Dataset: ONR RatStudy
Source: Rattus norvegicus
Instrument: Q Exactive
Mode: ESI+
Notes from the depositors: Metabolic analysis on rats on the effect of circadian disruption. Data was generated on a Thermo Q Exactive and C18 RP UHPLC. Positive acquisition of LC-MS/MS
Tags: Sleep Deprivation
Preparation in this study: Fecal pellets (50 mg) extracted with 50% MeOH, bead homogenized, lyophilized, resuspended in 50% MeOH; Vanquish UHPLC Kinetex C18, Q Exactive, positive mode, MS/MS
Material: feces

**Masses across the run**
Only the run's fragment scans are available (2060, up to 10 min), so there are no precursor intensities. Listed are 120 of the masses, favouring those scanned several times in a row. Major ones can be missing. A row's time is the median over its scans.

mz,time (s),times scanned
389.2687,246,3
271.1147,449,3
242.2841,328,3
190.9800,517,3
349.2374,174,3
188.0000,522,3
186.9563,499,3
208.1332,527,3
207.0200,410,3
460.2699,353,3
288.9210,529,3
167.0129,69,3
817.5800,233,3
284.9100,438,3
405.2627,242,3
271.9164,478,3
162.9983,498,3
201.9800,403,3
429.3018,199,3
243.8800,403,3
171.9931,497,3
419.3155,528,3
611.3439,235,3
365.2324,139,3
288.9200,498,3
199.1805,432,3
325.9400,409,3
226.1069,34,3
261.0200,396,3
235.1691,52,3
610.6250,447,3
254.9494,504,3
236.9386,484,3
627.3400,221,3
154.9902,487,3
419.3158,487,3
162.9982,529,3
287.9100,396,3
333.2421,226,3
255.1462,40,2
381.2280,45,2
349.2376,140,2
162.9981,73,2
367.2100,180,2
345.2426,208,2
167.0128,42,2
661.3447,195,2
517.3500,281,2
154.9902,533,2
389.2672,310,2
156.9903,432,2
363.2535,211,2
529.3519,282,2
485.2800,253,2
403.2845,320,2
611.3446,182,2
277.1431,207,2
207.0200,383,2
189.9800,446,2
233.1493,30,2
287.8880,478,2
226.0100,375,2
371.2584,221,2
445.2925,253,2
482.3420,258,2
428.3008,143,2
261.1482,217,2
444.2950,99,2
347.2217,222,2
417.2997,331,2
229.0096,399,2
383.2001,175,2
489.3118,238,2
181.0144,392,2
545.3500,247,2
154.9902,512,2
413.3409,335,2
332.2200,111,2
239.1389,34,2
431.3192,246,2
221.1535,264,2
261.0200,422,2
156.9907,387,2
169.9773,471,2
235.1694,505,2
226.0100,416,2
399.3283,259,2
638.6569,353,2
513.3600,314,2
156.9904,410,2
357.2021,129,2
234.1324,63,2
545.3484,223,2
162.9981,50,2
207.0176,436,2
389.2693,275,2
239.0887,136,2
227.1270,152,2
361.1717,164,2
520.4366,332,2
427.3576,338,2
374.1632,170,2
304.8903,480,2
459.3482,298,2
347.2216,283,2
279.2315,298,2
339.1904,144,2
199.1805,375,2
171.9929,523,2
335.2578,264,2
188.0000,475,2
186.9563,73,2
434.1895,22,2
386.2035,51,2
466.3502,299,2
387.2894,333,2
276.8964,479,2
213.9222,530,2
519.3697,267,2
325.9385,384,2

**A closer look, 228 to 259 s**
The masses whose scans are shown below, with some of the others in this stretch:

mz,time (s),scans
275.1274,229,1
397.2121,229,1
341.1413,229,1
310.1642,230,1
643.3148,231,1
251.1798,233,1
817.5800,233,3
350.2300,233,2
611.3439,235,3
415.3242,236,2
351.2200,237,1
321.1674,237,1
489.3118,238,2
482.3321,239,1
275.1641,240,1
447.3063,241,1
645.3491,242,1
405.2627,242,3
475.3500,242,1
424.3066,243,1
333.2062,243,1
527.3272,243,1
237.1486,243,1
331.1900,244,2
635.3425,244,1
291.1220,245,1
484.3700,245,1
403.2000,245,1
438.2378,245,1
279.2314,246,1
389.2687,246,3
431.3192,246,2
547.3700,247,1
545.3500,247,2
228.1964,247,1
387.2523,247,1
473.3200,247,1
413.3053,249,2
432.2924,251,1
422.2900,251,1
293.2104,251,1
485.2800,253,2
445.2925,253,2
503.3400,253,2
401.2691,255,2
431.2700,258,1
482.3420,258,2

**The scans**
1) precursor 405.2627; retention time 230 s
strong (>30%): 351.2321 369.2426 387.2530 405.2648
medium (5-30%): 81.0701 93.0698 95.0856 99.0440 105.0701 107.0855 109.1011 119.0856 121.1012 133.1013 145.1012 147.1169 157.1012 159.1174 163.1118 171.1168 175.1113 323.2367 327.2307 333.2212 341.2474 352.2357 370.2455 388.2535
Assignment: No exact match. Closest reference: 3alpha,6beta,7beta,12alpha-Tetrahydroxy-5beta-cholan-24-oic Acid, CC(CCC(=O)O)C1CCC2C3C(O)C(O)C4CC(O)CCC4(C)C3CC(O)C12C ([M+H-2H2O]+ 389.2686), shifted by +15.9949 (+O). 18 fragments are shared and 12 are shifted. Ion formula C24H37O5+. Treat the relationship as a lead only.
Peak formulas, by exact mass:
- m/z 95.0856 C7H11+
- m/z 105.0701 C8H9+
- m/z 107.0855 C8H11+
- m/z 119.0856 C9H11+
- m/z 133.1013 C10H13+
- m/z 145.1012 C11H13+
- m/z 147.1169 C11H15+
- m/z 157.1012 C12H13+
- m/z 159.1174 C12H15+
- m/z 163.1118 C11H15O+
- m/z 171.1168 C13H15+
- m/z 175.1113 C12H15O+
- m/z 323.2367 C23H31O+
- m/z 333.2212 C24H29O+
- m/z 341.2474 C23H33O2+ loss of CH2O2 + H2O
- m/z 351.2321 C24H31O2+ loss of 3 H2O
- m/z 369.2426 C24H33O3+ loss of 2 H2O
- m/z 387.2530 C24H35O4+ loss of H2O
- m/z 405.2648 precursor

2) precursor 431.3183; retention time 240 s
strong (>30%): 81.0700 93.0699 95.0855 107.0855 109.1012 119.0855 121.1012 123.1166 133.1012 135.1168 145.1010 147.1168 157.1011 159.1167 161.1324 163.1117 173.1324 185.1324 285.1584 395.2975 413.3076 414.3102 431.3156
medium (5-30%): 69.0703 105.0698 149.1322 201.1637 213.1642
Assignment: Best ion formula, uncertain: C27H43O4+. A better scan would help confirm this.
Peak formulas, by exact mass:
- m/z 69.0703 C5H9+
- m/z 81.0700 C6H9+
- m/z 93.0699 C7H9+
- m/z 95.0855 C7H11+
- m/z 105.0698 C8H9+
- m/z 107.0855 C8H11+
- m/z 109.1012 C8H13+
- m/z 119.0855 C9H11+
- m/z 123.1166 C9H15+
- m/z 133.1012 C10H13+
- m/z 135.1168 C10H15+
- m/z 145.1010 C11H13+
- m/z 147.1168 C11H15+
- m/z 149.1322 C11H17+
- m/z 157.1011 C12H13+
- m/z 159.1167 C12H15+
- m/z 161.1324 C12H17+
- m/z 163.1117 C11H15O+
- m/z 173.1324 C13H17+
- m/z 185.1324 C14H17+
- m/z 201.1637 C15H21+
- m/z 213.1642 C16H21+
- m/z 413.3076 C27H41O3+ loss of H2O
- m/z 431.3156 precursor

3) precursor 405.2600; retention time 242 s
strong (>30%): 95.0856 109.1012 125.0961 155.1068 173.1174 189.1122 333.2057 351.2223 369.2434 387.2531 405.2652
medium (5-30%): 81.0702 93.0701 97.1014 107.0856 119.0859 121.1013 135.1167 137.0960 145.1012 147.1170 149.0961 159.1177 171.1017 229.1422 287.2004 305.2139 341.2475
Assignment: By mass alone: 159.1177 C12H15+, 147.1170 C11H15+, 145.1012 C11H13+, 135.1167 C10H15+, 119.0859 C9H11+, 109.1012 C8H13+, 107.0856 C8H11+, 97.1014 C7H13+, 95.0856 C7H11+, 93.0701 C7H9+, 81.0702 C6H9+.

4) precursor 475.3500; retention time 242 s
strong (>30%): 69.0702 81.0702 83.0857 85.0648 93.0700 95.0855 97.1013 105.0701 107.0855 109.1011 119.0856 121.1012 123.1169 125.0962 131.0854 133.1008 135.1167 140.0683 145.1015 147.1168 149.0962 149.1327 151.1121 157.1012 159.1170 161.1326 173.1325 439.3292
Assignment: Tentative formulas, best first: C23H47N4O6+, score 0.09. Losses from the precursor: 2 H2O to 439.3292. By mass alone: 173.1325 C13H17+, 161.1326 C12H17+, 159.1170 C12H15+, 157.1012 C12H13+, 149.1327 C11H17+, 147.1168 C11H15+, 145.1015 C11H13+, 135.1167 C10H15+, 133.1008 C10H13+, 131.0854 C10H11+, 123.1169 C9H15+, 119.0856 C9H11+, 109.1011 C8H13+, 107.0855 C8H11+, 105.0701 C8H9+, 97.1013 C7H13+, 95.0855 C7H11+, 93.0700 C7H9+, 83.0857 C6H11+, 81.0702 C6H9+, 69.0702 C5H9+.

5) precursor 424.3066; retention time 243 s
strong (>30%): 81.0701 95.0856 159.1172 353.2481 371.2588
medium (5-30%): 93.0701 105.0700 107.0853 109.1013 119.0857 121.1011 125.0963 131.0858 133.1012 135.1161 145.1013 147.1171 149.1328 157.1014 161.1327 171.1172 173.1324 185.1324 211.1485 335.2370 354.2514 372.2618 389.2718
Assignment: Level 3: C24H38O5 | [M+NH4]+ | 3-Dehydrocholic acid or isomer | CC(CCC(=O)O)C1CCC2C3C(O)CC4CC(=O)CCC4(C)C3CC(O)C12C. Class: Steroids and steroid derivatives.
Peak formulas, by exact mass:
- m/z 81.0701 C6H9+
- m/z 93.0701 C7H9+
- m/z 95.0856 C7H11+
- m/z 105.0700 C8H9+
- m/z 107.0853 C8H11+
- m/z 119.0857 C9H11+
- m/z 131.0858 C10H11+
- m/z 133.1012 C10H13+
- m/z 145.1013 C11H13+
- m/z 147.1171 C11H15+
- m/z 157.1014 C12H13+
- m/z 159.1172 C12H15+
- m/z 171.1172 C13H15+
- m/z 173.1324 C13H17+
- m/z 185.1324 C14H17+
- m/z 211.1485 C16H19+
- m/z 335.2370 C24H31O+
- m/z 353.2481 C24H33O2+
- m/z 371.2588 C24H35O3+ loss of 2 H2O + NH3

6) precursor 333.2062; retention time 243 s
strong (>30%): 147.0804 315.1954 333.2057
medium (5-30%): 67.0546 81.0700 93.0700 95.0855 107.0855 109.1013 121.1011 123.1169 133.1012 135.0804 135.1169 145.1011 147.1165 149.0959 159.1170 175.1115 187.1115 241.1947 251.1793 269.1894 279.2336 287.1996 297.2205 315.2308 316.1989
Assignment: The ion is C20H29O4+.
Peak formulas, by exact mass:
- m/z 67.0546 C5H7+
- m/z 81.0700 C6H9+
- m/z 93.0700 C7H9+
- m/z 95.0855 C7H11+
- m/z 107.0855 C8H11+
- m/z 109.1013 C8H13+
- m/z 123.1169 C9H15+
- m/z 133.1012 C10H13+
- m/z 135.0804 C9H11O+ loss of C11H18O3
- m/z 135.1169 C10H15+ loss of C10H14O4
- m/z 145.1011 C11H13+ loss of C9H16O4
- m/z 147.0804 C10H11O+ loss of C10H18O3
- m/z 147.1165 C11H15+ loss of C9H14O4
- m/z 149.0959 C10H13O+ loss of C10H16O3
- m/z 159.1170 C12H15+ loss of C8H14O4
- m/z 175.1115 C12H15O+ loss of C8H14O3
- m/z 187.1115 C13H15O+ loss of C7H14O3
- m/z 241.1947 C18H25+ loss of C2H4O4
- m/z 251.1793 C19H23+
- m/z 269.1894 C19H25O+ loss of CH2O2 + H2O
- m/z 287.1996 C19H27O2+ loss of CH2O2
- m/z 315.1954 C20H27O3+ loss of H2O
- m/z 333.2057 precursor

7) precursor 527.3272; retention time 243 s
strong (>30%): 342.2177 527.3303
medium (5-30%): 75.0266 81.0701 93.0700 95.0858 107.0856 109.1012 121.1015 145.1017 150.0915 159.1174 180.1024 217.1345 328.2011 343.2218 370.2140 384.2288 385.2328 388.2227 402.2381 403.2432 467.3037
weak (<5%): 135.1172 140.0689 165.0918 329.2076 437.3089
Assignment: By mass alone: 159.1174 C12H15+, 145.1017 C11H13+, 109.1012 C8H13+, 107.0856 C8H11+, 95.0858 C7H11+, 93.0700 C7H9+, 81.0701 C6H9+.

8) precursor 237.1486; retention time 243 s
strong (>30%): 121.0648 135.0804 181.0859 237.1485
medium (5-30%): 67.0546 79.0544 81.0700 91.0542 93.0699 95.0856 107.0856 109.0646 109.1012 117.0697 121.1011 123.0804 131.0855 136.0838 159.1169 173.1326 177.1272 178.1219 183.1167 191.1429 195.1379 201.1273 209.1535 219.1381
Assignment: The ion is C14H21O3+.
Peak formulas, by exact mass:
- m/z 67.0546 C5H7+ loss of C9H14O3
- m/z 79.0544 C6H7+ loss of C8H14O3
- m/z 81.0700 C6H9+ loss of C8H12O3
- m/z 91.0542 C7H7+ loss of C7H14O3
- m/z 93.0699 C7H9+ loss of C7H12O3
- m/z 95.0856 C7H11+ loss of C7H10O3
- m/z 107.0856 C8H11+ loss of C6H10O3
- m/z 109.0646 C7H9O+ loss of C7H12O2
- m/z 109.1012 C8H13+ loss of C6H8O3
- m/z 117.0697 C9H9+ loss of C5H12O3
- m/z 121.0648 C8H9O+ loss of C6H12O2
- m/z 123.0804 C8H11O+ loss of C6H10O2
- m/z 131.0855 C10H11+ loss of C4H10O3
- m/z 135.0804 C9H11O+ loss of C5H10O2
- m/z 159.1169 C12H15+ loss of C2H6O3
- m/z 173.1326 C13H17+ loss of CH2O2 + H2O
- m/z 177.1272 C12H17O+ loss of C2H4O2
- m/z 181.0859 C10H13O3+ loss of C4H8
- m/z 183.1167 C14H15+ loss of 3 H2O
- m/z 191.1429 C13H19O+ loss of CH2O2
- m/z 195.1379 C12H19O2+ loss of C2H2O
- m/z 201.1273 C14H17O+ loss of 2 H2O
- m/z 209.1535 C13H21O2+ loss of CO
- m/z 219.1381 C14H19O2+ loss of H2O
- m/z 237.1485 precursor

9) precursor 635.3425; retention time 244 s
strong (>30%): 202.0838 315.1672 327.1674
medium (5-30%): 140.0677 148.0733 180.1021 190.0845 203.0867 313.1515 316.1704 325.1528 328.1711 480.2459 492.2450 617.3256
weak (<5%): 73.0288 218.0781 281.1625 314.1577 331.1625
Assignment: Best ion formula, uncertain: C33H48N4NaO7+.
Peak formulas, by exact mass:
- m/z 148.0733 C7H11NNaO+
- m/z 180.1021 C10H14NO2+
- m/z 190.0845 C9H13NNaO2+
- m/z 202.0838 C10H13NNaO2+
- m/z 480.2459 C25H35N3NaO5+ loss of C8H13NO2
- m/z 492.2450 C26H35N3NaO5+ loss of C7H13NO2

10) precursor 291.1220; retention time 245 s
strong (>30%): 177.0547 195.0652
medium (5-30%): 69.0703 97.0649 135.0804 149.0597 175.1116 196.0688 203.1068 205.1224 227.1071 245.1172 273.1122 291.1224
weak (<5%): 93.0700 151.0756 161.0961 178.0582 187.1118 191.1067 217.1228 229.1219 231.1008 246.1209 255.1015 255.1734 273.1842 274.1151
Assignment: Likely formula C16H18O5 ([M+H]+, ion C16H19O5+).
Peak formulas, by exact mass:
- m/z 69.0703 C5H9+
- m/z 97.0649 C6H9O+ loss of C10H10O4
- m/z 135.0804 C9H11O+ loss of C7H8O4
- m/z 149.0597 C9H9O2+ loss of C7H10O3
- m/z 151.0756 C9H11O2+ loss of C7H8O3
- m/z 175.1116 C12H15O+ loss of C4H4O4
- m/z 177.0547 C10H9O3+ loss of C6H10O2
- m/z 187.1118 C13H15O+ loss of C3H4O4
- m/z 195.0652 C10H11O4+ loss of C6H8O
- m/z 203.1068 C13H15O2+ loss of C3H4O3
- m/z 205.1224 C13H17O2+ loss of C3H2O3
- m/z 227.1071 C15H15O2+ loss of CH2O2 + H2O
- m/z 229.1219 C15H17O2+ loss of CH2O3
- m/z 245.1172 C15H17O3+ loss of CH2O2
- m/z 273.1122 C16H17O4+ loss of H2O
- m/z 291.1224 precursor

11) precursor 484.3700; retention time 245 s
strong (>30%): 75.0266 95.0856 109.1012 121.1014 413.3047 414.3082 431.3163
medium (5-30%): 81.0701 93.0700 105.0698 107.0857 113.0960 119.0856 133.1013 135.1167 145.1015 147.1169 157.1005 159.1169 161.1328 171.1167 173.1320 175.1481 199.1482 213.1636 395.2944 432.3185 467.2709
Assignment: By mass alone: 173.1320 C13H17+, 171.1167 C13H15+, 161.1328 C12H17+, 159.1169 C12H15+, 157.1005 C12H13+, 147.1169 C11H15+, 145.1015 C11H13+, 135.1167 C10H15+, 133.1013 C10H13+, 119.0856 C9H11+, 109.1012 C8H13+, 107.0857 C8H11+, 105.0698 C8H9+, 95.0856 C7H11+, 93.0700 C7H9+, 81.0701 C6H9+.

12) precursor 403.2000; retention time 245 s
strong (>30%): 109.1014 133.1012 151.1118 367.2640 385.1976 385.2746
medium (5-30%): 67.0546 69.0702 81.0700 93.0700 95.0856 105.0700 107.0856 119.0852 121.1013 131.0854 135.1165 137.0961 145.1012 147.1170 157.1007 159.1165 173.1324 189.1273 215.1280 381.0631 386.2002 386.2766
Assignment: By mass alone: 173.1324 C13H17+, 159.1165 C12H15+, 157.1007 C12H13+, 147.1170 C11H15+, 145.1012 C11H13+, 135.1165 C10H15+, 133.1012 C10H13+, 131.0854 C10H11+, 119.0852 C9H11+, 109.1014 C8H13+, 107.0856 C8H11+, 105.0700 C8H9+, 95.0856 C7H11+, 93.0700 C7H9+, 81.0700 C6H9+, 69.0702 C5H9+, 67.0546 C5H7+.

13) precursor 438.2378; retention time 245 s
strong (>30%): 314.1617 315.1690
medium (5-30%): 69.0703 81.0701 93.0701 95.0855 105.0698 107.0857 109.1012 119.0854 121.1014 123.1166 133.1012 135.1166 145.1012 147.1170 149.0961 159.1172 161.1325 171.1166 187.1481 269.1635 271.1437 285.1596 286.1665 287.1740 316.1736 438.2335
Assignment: Best ion formula, uncertain: C25H32N3O4+. The call may need more than this one scan.
Structure candidates for C25H31N3O4 [M+H]+, most likely first:
- Dicoumaroyl Spermidine, O=C(C=Cc1ccc(O)cc1)NCCCCNCCCNC(=O)C=Cc1ccc(O)cc1, p=0.20
- O=C1CC(c2ccc(O)cc2)NCCCN(C(=O)C=Cc2ccc(O)cc2)CCCCN1, p=0.07
- not listed, p=0.73
Peak formulas, by exact mass:
- m/z 69.0703 C5H9+
- m/z 81.0701 C6H9+
- m/z 93.0701 C7H9+
- m/z 95.0855 C7H11+
- m/z 105.0698 C8H9+
- m/z 107.0857 C8H11+
- m/z 109.1012 C8H13+
- m/z 119.0854 C9H11+
- m/z 123.1166 C9H15+
- m/z 133.1012 C10H13+
- m/z 135.1166 C10H15+
- m/z 145.1012 C11H13+
- m/z 147.1170 C11H15+
- m/z 149.0961 C10H13O+
- m/z 159.1172 C12H15+
- m/z 161.1325 C12H17+
- m/z 171.1166 C13H15+
- m/z 187.1481 C14H19+
- m/z 269.1635 C17H21N2O+ loss of C8H11NO3
- m/z 271.1437 C16H19N2O2+ loss of C9H13NO2
- m/z 285.1596 C17H21N2O2+ loss of C8H11NO2
- m/z 286.1665 C17H22N2O2+•
- m/z 287.1740 C17H23N2O2+ loss of C8H9NO2
- m/z 314.1617 C18H22N2O3+•
- m/z 315.1690 C18H23N2O3+ loss of C7H9NO

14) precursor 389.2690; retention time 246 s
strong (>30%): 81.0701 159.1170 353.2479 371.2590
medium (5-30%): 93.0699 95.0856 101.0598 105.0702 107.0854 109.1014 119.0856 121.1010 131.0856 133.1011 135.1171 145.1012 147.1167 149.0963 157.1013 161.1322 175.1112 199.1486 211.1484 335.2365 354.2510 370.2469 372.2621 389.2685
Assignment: Comes out with scan 5, and together they fit one molecule, C24H38O5, as [M+NH4]+ there and [M+H-H2O]+ here. That would make the ion C24H37O4+.
Peak formulas, by exact mass:
- m/z 81.0701 C6H9+
- m/z 93.0699 C7H9+
- m/z 95.0856 C7H11+
- m/z 101.0598 C5H9O2+
- m/z 105.0702 C8H9+
- m/z 107.0854 C8H11+
- m/z 109.1014 C8H13+
- m/z 119.0856 C9H11+
- m/z 131.0856 C10H11+
- m/z 133.1011 C10H13+
- m/z 135.1171 C10H15+
- m/z 145.1012 C11H13+
- m/z 147.1167 C11H15+
- m/z 149.0963 C10H13O+
- m/z 157.1013 C12H13+
- m/z 159.1170 C12H15+
- m/z 161.1322 C12H17+
- m/z 175.1112 C12H15O+
- m/z 199.1486 C15H19+ loss of C9H18O4
- m/z 211.1484 C16H19+ loss of C8H18O4
- m/z 335.2365 C24H31O+ loss of 3 H2O
- m/z 353.2479 C24H33O2+ loss of 2 H2O
- m/z 371.2590 C24H35O3+ loss of H2O
- m/z 389.2685 precursor

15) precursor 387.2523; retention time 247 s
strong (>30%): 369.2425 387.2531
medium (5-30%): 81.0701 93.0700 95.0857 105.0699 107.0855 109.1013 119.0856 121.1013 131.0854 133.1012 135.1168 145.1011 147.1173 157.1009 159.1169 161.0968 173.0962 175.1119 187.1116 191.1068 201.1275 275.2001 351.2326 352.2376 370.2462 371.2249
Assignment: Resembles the [M+H-2H2O]+ spectrum of Muricholic acid (CC(CCC(=O)O)C1CCC2C3C(O)C(O)C4CC(O)CCC4(C)C3CCC12C, m/z 373.2737); the precursor differs by +O -H2. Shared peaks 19, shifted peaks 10. That gives C24H35O4+. The link is tentative.
Peak formulas, by exact mass:
- m/z 81.0701 C6H9+
- m/z 93.0700 C7H9+
- m/z 95.0857 C7H11+
- m/z 105.0699 C8H9+
- m/z 107.0855 C8H11+
- m/z 109.1013 C8H13+
- m/z 119.0856 C9H11+
- m/z 131.0854 C10H11+
- m/z 133.1012 C10H13+
- m/z 135.1168 C10H15+
- m/z 145.1011 C11H13+
- m/z 147.1173 C11H15+
- m/z 157.1009 C12H13+
- m/z 159.1169 C12H15+
- m/z 161.0968 C11H13O+
- m/z 173.0962 C12H13O+
- m/z 175.1119 C12H15O+
- m/z 187.1116 C13H15O+
- m/z 191.1068 C12H15O2+ loss of C12H20O2
- m/z 201.1275 C14H17O+ loss of C10H18O3
- m/z 351.2326 C24H31O2+ loss of 2 H2O
- m/z 369.2425 C24H33O3+ loss of H2O
- m/z 387.2531 precursor

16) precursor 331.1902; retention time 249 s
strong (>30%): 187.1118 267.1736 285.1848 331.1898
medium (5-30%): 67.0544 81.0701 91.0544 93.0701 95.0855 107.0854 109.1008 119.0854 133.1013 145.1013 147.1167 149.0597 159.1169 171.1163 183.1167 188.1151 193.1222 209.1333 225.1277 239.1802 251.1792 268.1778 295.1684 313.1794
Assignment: The ion is C20H27O4+.
Peak formulas, by exact mass:
- m/z 67.0544 C5H7+
- m/z 81.0701 C6H9+
- m/z 91.0544 C7H7+
- m/z 93.0701 C7H9+
- m/z 95.0855 C7H11+
- m/z 107.0854 C8H11+
- m/z 109.1008 C8H13+
- m/z 119.0854 C9H11+
- m/z 133.1013 C10H13+ loss of C10H14O4
- m/z 145.1013 C11H13+ loss of C9H14O4
- m/z 147.1167 C11H15+ loss of C9H12O4
- m/z 149.0597 C9H9O2+ loss of C11H18O2
- m/z 159.1169 C12H15+ loss of C8H12O4
- m/z 171.1163 C13H15+ loss of C7H12O4
- m/z 183.1167 C14H15+ loss of C6H12O4
- m/z 187.1118 C13H15O+ loss of C7H12O3
- m/z 193.1222 C12H17O2+ loss of C8H10O2
- m/z 209.1333 C16H17+ loss of C4H10O4
- m/z 225.1277 C16H17O+ loss of C4H10O3
- m/z 239.1802 C18H23+ loss of C2H4O4
- m/z 251.1792 C19H23+ loss of CH4O4
- m/z 267.1736 C19H23O+ loss of CH2O2 + H2O
- m/z 285.1848 C19H25O2+ loss of CH2O2
- m/z 295.1684 C20H23O2+ loss of 2 H2O
- m/z 313.1794 C20H25O3+ loss of H2O
- m/z 331.1898 precursor

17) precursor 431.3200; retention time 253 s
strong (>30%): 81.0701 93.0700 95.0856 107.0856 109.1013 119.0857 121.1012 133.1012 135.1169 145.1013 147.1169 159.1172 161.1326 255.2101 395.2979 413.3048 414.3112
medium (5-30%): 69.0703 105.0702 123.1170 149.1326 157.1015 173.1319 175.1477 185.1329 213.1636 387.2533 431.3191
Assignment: Losses from the precursor: 2 H2O to 395.2979. By mass alone: 173.1319 C13H17+, 161.1326 C12H17+, 159.1172 C12H15+, 157.1015 C12H13+, 149.1326 C11H17+, 147.1169 C11H15+, 145.1013 C11H13+, 135.1169 C10H15+, 133.1012 C10H13+, 123.1170 C9H15+, 119.0857 C9H11+, 109.1013 C8H13+, 107.0856 C8H11+, 105.0702 C8H9+, 95.0856 C7H11+, 93.0700 C7H9+, 81.0701 C6H9+, 69.0703 C5H9+.

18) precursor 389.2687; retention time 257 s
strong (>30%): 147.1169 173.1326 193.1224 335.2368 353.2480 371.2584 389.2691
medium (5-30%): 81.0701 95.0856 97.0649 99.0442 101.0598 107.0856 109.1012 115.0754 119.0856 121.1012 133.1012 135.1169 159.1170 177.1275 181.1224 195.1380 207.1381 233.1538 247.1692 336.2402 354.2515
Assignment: This mass peaks at the same time as that of scan 5, and the two masses fit one molecule, C24H38O5, as [M+NH4]+ there and [M+H-H2O]+ here. The ion is then C24H37O4+.
Peak formulas, by exact mass:
- m/z 81.0701 C6H9+
- m/z 95.0856 C7H11+
- m/z 97.0649 C6H9O+
- m/z 99.0442 C5H7O2+
- m/z 101.0598 C5H9O2+
- m/z 107.0856 C8H11+
- m/z 109.1012 C8H13+
- m/z 115.0754 C6H11O2+
- m/z 119.0856 C9H11+
- m/z 133.1012 C10H13+
- m/z 135.1169 C10H15+
- m/z 147.1169 C11H15+
- m/z 159.1170 C12H15+
- m/z 173.1326 C13H17+
- m/z 177.1275 C12H17O+
- m/z 181.1224 C11H17O2+
- m/z 193.1224 C12H17O2+ loss of C12H20O2
- m/z 195.1380 C12H19O2+ loss of C12H18O2
- m/z 207.1381 C13H19O2+ loss of C11H18O2
- m/z 233.1538 C15H21O2+ loss of C9H16O2
- m/z 247.1692 C16H23O2+ loss of C8H14O2
- m/z 335.2368 C24H31O+ loss of 3 H2O
- m/z 353.2480 C24H33O2+ loss of 2 H2O
- m/z 371.2584 C24H35O3+ loss of H2O
- m/z 389.2691 precursor

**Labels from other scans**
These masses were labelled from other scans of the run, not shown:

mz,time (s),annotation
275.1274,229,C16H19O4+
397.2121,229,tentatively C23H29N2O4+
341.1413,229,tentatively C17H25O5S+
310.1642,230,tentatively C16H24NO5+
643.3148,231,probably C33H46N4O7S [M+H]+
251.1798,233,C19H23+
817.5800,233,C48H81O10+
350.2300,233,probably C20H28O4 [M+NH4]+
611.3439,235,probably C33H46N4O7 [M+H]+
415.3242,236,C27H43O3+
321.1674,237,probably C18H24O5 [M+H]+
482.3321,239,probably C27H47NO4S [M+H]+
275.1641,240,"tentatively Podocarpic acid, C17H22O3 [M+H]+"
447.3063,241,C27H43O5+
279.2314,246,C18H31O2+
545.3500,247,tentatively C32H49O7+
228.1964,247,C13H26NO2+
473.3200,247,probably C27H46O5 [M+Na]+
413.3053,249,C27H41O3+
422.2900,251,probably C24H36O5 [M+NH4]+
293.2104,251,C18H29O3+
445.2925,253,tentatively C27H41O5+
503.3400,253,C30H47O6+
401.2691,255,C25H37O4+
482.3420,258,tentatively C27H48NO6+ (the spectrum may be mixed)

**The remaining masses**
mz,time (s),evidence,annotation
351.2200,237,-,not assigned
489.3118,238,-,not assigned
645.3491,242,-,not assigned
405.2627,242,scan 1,C24H37O5+
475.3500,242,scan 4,not assigned
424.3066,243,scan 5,"tentatively 3-Dehydrocholic acid or an isomer, C24H38O5 [M+NH4]+"
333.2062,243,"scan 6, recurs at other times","C20H29O4+ (perhaps background, or a peak's tail)"
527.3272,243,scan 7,not assigned
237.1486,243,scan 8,C14H21O3+
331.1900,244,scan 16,C20H27O4+
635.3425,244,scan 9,tentatively C33H48N4NaO7+
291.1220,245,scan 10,probably C16H18O5 [M+H]+
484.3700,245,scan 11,not assigned
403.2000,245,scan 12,not assigned
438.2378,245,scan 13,tentatively C25H32N3O4+
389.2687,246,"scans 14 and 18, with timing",probably [M+H-H2O]+ of the molecule that gives 424.3066 (tentatively 3-Dehydrocholic acid or an isomer)
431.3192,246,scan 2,tentatively C27H43O4+
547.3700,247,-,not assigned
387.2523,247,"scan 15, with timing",probably [M+H-H2O]+ of the molecule that gives 422.2900 (C24H36O5)
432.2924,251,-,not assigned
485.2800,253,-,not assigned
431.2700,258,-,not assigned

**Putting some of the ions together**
- At 243 s, 2 masses probably come from one molecule, tentatively 3-Dehydrocholic acid or an isomer (C24H38O5): 424.3066 [M+NH4]+ and 389.2687 [M+H-H2O]+.
- At 251 s, 2 masses probably come from one molecule, C24H36O5: 422.2900 [M+NH4]+ and 387.2523 [M+H-H2O]+.